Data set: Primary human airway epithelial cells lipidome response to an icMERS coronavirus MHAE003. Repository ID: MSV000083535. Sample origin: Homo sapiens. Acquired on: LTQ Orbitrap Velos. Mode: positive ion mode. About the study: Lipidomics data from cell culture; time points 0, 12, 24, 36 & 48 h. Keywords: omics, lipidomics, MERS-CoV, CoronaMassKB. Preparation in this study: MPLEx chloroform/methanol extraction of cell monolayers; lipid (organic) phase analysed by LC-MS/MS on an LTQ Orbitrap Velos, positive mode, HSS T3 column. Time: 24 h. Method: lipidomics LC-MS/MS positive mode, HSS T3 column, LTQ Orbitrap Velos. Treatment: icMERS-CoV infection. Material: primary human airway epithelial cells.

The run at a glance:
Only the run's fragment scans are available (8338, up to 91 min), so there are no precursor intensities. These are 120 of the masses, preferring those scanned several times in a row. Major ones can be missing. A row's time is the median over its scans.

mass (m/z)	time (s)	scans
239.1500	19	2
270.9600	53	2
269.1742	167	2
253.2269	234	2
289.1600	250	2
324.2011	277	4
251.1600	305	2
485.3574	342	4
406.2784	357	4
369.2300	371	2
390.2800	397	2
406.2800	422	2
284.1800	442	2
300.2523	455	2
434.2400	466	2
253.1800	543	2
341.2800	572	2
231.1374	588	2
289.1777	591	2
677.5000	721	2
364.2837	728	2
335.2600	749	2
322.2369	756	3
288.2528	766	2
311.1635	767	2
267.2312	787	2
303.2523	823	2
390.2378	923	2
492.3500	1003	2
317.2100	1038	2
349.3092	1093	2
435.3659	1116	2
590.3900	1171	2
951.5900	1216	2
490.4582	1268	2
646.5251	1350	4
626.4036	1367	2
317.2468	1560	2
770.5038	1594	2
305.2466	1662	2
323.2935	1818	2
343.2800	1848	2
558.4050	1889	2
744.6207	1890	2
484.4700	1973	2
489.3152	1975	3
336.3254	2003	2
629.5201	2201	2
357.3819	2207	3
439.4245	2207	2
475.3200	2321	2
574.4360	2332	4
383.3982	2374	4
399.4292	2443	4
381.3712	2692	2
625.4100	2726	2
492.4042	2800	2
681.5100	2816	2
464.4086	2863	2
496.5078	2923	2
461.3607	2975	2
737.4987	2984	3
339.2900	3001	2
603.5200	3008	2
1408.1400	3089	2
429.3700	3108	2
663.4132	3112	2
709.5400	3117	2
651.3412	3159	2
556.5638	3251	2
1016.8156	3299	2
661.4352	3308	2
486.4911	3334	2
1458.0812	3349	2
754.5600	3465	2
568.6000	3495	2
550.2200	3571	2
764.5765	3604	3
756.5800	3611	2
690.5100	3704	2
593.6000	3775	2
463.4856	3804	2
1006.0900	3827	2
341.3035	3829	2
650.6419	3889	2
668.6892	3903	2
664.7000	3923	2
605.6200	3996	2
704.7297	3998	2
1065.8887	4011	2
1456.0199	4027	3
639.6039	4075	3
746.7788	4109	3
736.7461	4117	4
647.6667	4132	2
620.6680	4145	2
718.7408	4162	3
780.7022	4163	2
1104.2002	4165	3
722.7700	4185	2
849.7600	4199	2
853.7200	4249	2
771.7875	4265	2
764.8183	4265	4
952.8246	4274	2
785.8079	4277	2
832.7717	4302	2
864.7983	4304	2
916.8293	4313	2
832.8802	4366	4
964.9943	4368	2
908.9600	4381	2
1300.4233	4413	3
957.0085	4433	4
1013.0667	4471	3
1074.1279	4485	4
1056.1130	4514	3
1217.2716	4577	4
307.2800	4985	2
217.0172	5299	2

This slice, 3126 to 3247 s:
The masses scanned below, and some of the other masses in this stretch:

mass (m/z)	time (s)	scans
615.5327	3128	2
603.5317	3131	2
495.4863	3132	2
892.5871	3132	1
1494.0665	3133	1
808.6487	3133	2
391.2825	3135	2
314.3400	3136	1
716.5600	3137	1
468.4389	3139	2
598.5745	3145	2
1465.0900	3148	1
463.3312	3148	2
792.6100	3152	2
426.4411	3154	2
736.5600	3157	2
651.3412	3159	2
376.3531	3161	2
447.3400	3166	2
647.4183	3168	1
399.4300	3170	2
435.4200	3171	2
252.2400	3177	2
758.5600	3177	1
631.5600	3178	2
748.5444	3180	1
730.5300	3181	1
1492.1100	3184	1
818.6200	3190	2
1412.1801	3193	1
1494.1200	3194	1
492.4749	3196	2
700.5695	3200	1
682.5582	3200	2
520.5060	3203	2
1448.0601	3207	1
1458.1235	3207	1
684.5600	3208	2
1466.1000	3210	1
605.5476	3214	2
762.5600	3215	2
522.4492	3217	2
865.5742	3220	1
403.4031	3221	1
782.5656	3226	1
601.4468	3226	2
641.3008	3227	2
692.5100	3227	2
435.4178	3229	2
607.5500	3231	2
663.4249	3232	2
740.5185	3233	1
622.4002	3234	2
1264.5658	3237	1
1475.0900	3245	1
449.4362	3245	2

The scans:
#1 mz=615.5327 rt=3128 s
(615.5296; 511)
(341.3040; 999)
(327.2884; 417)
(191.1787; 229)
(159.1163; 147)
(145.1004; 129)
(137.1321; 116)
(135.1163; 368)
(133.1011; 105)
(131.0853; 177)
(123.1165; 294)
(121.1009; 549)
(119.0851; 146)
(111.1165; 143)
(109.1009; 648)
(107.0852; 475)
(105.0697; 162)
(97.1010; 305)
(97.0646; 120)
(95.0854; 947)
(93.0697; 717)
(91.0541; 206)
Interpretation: Tentative composition C40H71O4+. Estimated probability 0.87.
Peaks:
615.5296: C40H71O4+ precursor
341.3040: C21H41O3+
327.2884: C20H39O3+
191.1787: C14H23+
159.1163: C12H15+
145.1004: C11H13+
137.1321: C10H17+
135.1163: C10H15+
133.1011: C10H13+
131.0853: C10H11+
123.1165: C9H15+
121.1009: C9H13+
119.0851: C9H11+
111.1165: C8H15+
109.1009: C8H13+
107.0852: C8H11+
105.0697: C8H9+
97.1010: C7H13+
97.0646: C6H9O+
95.0854: C7H11+
93.0697: C7H9+
91.0541: C7H7+

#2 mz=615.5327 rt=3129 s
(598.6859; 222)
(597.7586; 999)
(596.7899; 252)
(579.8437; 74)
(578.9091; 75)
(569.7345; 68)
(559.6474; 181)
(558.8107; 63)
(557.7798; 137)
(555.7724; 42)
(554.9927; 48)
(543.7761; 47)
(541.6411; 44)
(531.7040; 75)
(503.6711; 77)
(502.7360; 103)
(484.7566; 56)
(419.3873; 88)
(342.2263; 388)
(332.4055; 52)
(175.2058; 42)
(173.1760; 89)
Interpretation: Tentative composition C40H71O4+. This scan alone may not settle the call.

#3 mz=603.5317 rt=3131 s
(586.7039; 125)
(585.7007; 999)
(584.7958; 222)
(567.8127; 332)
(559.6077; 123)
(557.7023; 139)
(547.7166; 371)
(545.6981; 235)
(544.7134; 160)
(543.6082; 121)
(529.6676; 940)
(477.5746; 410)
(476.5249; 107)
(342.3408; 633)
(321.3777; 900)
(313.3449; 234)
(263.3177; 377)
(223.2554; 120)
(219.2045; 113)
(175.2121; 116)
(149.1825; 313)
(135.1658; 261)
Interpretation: Tentative composition C39H71O4+.

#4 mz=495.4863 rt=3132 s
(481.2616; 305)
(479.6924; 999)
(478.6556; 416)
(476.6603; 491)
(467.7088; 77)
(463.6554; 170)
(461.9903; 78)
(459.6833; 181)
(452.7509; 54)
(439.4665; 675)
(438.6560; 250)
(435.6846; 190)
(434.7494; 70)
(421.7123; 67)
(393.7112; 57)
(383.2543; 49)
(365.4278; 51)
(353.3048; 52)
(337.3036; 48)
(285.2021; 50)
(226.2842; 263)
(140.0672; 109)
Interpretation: The ion is C31H63N2O2+. This scan alone may not settle the call.

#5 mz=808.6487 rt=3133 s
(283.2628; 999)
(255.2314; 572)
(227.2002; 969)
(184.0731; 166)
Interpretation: [M+NH4]+ of C44H86O11; probably CCCCCCCCCCCCCCCC(=O)OCCOCCOCCOCCOCCOCCOCCOCCOC(=O)CCCCCCCCCCC or a near isomer. Estimated probability 0.79.
Peaks:
283.2628: C18H35O2+
255.2314: C16H31O2+
227.2002: C14H27O2+

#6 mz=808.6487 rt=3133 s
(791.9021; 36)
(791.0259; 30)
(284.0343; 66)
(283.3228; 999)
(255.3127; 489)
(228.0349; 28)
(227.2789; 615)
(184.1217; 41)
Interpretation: The ion is C44H90NO11+. This scan alone may not settle the call. Much of the strong signal is not assigned to this ion.

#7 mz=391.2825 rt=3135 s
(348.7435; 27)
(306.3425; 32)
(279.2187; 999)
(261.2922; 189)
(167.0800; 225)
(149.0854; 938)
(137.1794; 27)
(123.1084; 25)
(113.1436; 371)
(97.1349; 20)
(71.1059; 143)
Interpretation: Tentative composition C24H39O4+. This scan alone may not settle the call. Much of the strong signal is not assigned to this ion.

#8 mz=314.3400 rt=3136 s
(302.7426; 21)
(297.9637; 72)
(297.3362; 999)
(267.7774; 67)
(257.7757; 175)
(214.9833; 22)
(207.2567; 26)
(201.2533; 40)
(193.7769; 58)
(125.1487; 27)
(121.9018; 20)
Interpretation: Tentative composition C20H44NO+. Estimated probability 0.71.
Structure candidates for C20H43NO [M+H]+, most likely first:
Paecilaminol, CCC(C)CC(C)CCCCCCCCCCC(O)C(C)N (0.11)
something else (0.89)

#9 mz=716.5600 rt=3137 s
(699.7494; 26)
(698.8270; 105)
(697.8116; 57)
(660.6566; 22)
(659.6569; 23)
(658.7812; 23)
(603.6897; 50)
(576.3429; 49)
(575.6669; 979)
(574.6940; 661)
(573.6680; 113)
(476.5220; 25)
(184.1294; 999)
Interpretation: Tentative composition C40H79NO7P+. This scan alone may not settle the call. Much of the strong signal is not assigned to this ion.

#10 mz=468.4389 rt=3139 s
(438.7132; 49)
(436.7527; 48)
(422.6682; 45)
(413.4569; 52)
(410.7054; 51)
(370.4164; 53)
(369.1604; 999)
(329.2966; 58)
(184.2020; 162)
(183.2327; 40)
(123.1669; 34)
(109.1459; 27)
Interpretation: The ion is C29H58NO3+. This scan alone may not settle the call. Much of the strong signal is not assigned to this ion.

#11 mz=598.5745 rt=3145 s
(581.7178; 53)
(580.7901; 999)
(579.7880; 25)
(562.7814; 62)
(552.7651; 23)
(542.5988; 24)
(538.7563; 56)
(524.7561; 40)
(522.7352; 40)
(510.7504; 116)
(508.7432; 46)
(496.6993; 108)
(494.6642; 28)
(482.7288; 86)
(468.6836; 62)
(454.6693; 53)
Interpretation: Tentative composition C37H76NO4+. Much of the strong signal is not assigned to this ion.

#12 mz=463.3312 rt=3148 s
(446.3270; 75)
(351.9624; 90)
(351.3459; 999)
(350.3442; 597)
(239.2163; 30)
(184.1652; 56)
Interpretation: The ion is C30H43N2O2+. This scan alone may not settle the call.

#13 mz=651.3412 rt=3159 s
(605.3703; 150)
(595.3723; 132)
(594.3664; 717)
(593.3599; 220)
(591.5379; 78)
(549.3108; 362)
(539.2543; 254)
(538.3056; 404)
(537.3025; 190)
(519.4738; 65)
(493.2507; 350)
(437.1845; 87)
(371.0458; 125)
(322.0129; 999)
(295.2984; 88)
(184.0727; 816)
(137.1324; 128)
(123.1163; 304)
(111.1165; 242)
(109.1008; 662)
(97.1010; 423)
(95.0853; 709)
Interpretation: By mass alone: 137.1324 C10H17+, 123.1163 C9H15+, 111.1165 C8H15+, 109.1008 C8H13+, 97.1010 C7H13+, 95.0853 C7H11+.

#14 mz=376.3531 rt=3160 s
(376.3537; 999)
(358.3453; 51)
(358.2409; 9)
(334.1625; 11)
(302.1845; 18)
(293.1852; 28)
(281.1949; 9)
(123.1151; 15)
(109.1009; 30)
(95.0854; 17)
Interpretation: By mass alone: 109.1009 C8H13+, 95.0854 C7H11+.

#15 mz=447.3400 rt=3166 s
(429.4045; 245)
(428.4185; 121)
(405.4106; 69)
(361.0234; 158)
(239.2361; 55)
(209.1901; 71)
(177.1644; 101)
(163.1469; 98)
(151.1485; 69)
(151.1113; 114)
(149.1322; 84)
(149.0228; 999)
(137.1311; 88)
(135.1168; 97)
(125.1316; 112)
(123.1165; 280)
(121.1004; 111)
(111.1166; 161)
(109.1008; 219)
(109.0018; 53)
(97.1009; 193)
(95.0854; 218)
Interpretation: By mass alone: 151.1485 C11H19+, 149.1322 C11H17+, 135.1168 C10H15+, 125.1316 C9H17+, 123.1165 C9H15+, 121.1004 C9H13+, 111.1166 C8H15+, 109.1008 C8H13+, 97.1009 C7H13+, 95.0854 C7H11+.

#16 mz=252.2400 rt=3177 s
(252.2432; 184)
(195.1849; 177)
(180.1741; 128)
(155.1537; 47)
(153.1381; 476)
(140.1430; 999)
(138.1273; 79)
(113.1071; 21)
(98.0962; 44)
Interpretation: Likely formula C15H29N3 ([M+H]+, ion C15H30N3+). Estimated probability 0.76.
Peaks:
252.2432: C15H30N3+ precursor
195.1849: C12H23N2+ (C3H7N lost)
180.1741: C12H22N+ (C3H8N2 lost)
155.1537: C9H19N2+ (C6H11N lost)
153.1381: C9H17N2+ (C6H13N lost)
140.1430: C9H18N+
138.1273: C9H16N+
98.0962: C6H12N+

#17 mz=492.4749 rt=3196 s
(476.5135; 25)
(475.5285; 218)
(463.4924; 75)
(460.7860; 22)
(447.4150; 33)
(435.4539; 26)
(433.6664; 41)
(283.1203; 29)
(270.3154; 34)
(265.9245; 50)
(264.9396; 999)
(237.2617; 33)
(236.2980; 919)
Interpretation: The ion is C32H62NO2+. This scan alone may not settle the call. Much of the strong signal is not assigned to this ion.

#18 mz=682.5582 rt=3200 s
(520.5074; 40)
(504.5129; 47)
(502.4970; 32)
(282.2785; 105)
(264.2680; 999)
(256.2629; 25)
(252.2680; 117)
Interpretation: Tentatively the lipid HexCer 34:1;O2 (C40H77NO8, [M+H-H2O]+). Estimated probability 0.60.
Peaks:
504.5129: C34H66NO+
282.2785: C18H36NO+
264.2680: C18H34N+
252.2680: C17H34N+

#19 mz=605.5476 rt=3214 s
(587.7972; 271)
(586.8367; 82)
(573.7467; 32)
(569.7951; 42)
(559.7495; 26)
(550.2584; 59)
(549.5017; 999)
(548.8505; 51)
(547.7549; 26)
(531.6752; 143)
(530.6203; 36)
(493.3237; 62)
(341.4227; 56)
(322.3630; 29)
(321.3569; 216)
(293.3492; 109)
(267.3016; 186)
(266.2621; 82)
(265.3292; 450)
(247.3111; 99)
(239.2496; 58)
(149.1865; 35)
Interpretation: The ion is C39H73O4+. This scan alone may not settle the call.

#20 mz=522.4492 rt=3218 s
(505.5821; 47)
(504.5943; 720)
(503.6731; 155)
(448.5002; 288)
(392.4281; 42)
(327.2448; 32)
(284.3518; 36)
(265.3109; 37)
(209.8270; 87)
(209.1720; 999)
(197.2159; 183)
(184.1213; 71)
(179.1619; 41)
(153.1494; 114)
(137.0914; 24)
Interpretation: The ion is C32H60NO4+. This scan alone may not settle the call. Much of the strong signal is not assigned to this ion.

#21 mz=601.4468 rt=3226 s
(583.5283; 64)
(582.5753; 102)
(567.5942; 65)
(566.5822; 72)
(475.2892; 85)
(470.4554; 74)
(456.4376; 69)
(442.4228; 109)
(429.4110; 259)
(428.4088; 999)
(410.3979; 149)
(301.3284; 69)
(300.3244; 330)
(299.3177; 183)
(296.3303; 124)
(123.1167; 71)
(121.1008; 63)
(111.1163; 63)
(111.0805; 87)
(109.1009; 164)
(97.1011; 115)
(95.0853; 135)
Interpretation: By mass alone: 123.1167 C9H15+, 121.1008 C9H13+, 111.1163 C8H15+, 109.1009 C8H13+, 97.1011 C7H13+, 95.0853 C7H11+.

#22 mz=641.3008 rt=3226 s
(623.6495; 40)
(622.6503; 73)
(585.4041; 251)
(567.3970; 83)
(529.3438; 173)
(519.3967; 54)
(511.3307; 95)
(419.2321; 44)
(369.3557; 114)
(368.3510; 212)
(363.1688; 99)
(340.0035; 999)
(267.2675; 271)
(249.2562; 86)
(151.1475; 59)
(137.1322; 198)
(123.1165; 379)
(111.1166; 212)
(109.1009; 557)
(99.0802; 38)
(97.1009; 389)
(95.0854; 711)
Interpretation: By mass alone: 151.1475 C11H19+, 137.1322 C10H17+, 123.1165 C9H15+, 111.1166 C8H15+, 109.1009 C8H13+, 97.1009 C7H13+, 95.0854 C7H11+.

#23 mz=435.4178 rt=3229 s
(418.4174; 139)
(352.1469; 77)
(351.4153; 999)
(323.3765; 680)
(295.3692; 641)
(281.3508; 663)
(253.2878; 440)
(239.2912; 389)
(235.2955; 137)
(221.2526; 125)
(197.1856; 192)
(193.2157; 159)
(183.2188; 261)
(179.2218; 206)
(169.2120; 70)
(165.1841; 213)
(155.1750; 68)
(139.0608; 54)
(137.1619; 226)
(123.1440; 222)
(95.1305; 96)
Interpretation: The ion is C29H55O2+. This scan alone may not settle the call. Much of the strong signal is not assigned to this ion.

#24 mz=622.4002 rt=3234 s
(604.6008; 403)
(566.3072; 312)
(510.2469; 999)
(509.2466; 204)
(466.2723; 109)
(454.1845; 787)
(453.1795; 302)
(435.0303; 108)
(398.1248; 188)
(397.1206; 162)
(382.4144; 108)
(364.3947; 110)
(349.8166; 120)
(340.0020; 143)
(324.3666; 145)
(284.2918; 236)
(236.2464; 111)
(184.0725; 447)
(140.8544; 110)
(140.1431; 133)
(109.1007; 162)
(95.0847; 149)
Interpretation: By mass alone: 140.1431 C9H18N+, 109.1007 C8H13+, 95.0847 C7H11+.

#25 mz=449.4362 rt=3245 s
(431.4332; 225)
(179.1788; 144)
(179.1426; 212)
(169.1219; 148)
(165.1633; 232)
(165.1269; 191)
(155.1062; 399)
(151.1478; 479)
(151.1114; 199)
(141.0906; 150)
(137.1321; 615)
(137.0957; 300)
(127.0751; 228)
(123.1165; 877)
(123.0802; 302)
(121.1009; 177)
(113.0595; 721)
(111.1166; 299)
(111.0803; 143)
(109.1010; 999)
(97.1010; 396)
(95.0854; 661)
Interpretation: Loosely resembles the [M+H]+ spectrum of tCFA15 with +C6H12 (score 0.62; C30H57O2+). Ranked ion formulas (unconfirmed): C30H57O2+ 0.40. By mass alone: 165.1633 C12H21+, 151.1478 C11H19+, 137.1321 C10H17+, 123.1165 C9H15+, 121.1009 C9H13+, 111.1166 C8H15+, 109.1010 C8H13+, 97.1010 C7H13+, 95.0854 C7H11+.

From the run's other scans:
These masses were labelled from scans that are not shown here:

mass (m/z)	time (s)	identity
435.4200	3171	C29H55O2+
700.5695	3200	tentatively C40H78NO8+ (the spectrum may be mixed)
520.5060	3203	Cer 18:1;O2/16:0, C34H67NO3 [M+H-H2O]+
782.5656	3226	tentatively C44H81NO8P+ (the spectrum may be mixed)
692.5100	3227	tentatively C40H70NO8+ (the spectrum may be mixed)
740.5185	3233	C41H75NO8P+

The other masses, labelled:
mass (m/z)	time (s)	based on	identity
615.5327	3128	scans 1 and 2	tentatively C40H71O4+
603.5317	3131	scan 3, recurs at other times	tentatively C39H71O4+ (perhaps background, or a peak's tail)
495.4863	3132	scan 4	probably C31H63N2O2+
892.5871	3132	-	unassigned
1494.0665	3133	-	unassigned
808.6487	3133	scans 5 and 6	likely CCCCCCCCCCCCCCCC(=O)OCCOCCOCCOCCOCCOCCOCCOCCOC(=O)CCCCCCCCCCC or an isomer, C44H86O11 [M+NH4]+, usually a lab contaminant
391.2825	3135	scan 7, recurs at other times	tentatively C24H39O4+ (the spectrum may be mixed) (perhaps background, or a peak's tail)
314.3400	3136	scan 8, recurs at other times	tentatively C20H44NO+ (perhaps background, or a peak's tail)
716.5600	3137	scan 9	tentatively C40H79NO7P+ (the spectrum may be mixed)
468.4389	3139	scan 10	probably C29H58NO3+ (the spectrum may be mixed)
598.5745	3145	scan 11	tentatively C37H76NO4+ (the spectrum may be mixed)
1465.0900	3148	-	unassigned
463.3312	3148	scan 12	probably C30H43N2O2+
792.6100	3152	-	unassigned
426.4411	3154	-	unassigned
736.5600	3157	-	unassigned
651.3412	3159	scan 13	unassigned
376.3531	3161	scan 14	unassigned
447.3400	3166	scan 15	unassigned
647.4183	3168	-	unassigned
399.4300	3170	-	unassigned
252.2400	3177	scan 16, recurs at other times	probably C15H29N3 [M+H]+ (perhaps background, or a peak's tail)
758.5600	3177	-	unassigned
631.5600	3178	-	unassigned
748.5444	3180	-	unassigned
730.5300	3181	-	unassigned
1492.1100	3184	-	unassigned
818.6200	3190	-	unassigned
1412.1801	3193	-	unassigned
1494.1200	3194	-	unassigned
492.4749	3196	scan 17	probably C32H62NO2+ (the spectrum may be mixed)
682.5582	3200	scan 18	tentatively HexCer 34:1;O2, C40H77NO8 [M+H-H2O]+
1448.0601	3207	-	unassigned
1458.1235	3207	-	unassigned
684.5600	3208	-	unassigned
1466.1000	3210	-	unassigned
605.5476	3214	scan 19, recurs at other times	probably C39H73O4+ (perhaps background, or a peak's tail)
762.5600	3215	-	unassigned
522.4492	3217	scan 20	probably C32H60NO4+ (the spectrum may be mixed)
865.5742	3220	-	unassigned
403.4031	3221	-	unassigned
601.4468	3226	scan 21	unassigned
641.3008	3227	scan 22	unassigned
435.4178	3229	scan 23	probably C29H55O2+ (the spectrum may be mixed)
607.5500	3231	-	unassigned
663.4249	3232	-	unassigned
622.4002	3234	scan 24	unassigned
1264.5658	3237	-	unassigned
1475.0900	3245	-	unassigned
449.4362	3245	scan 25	unassigned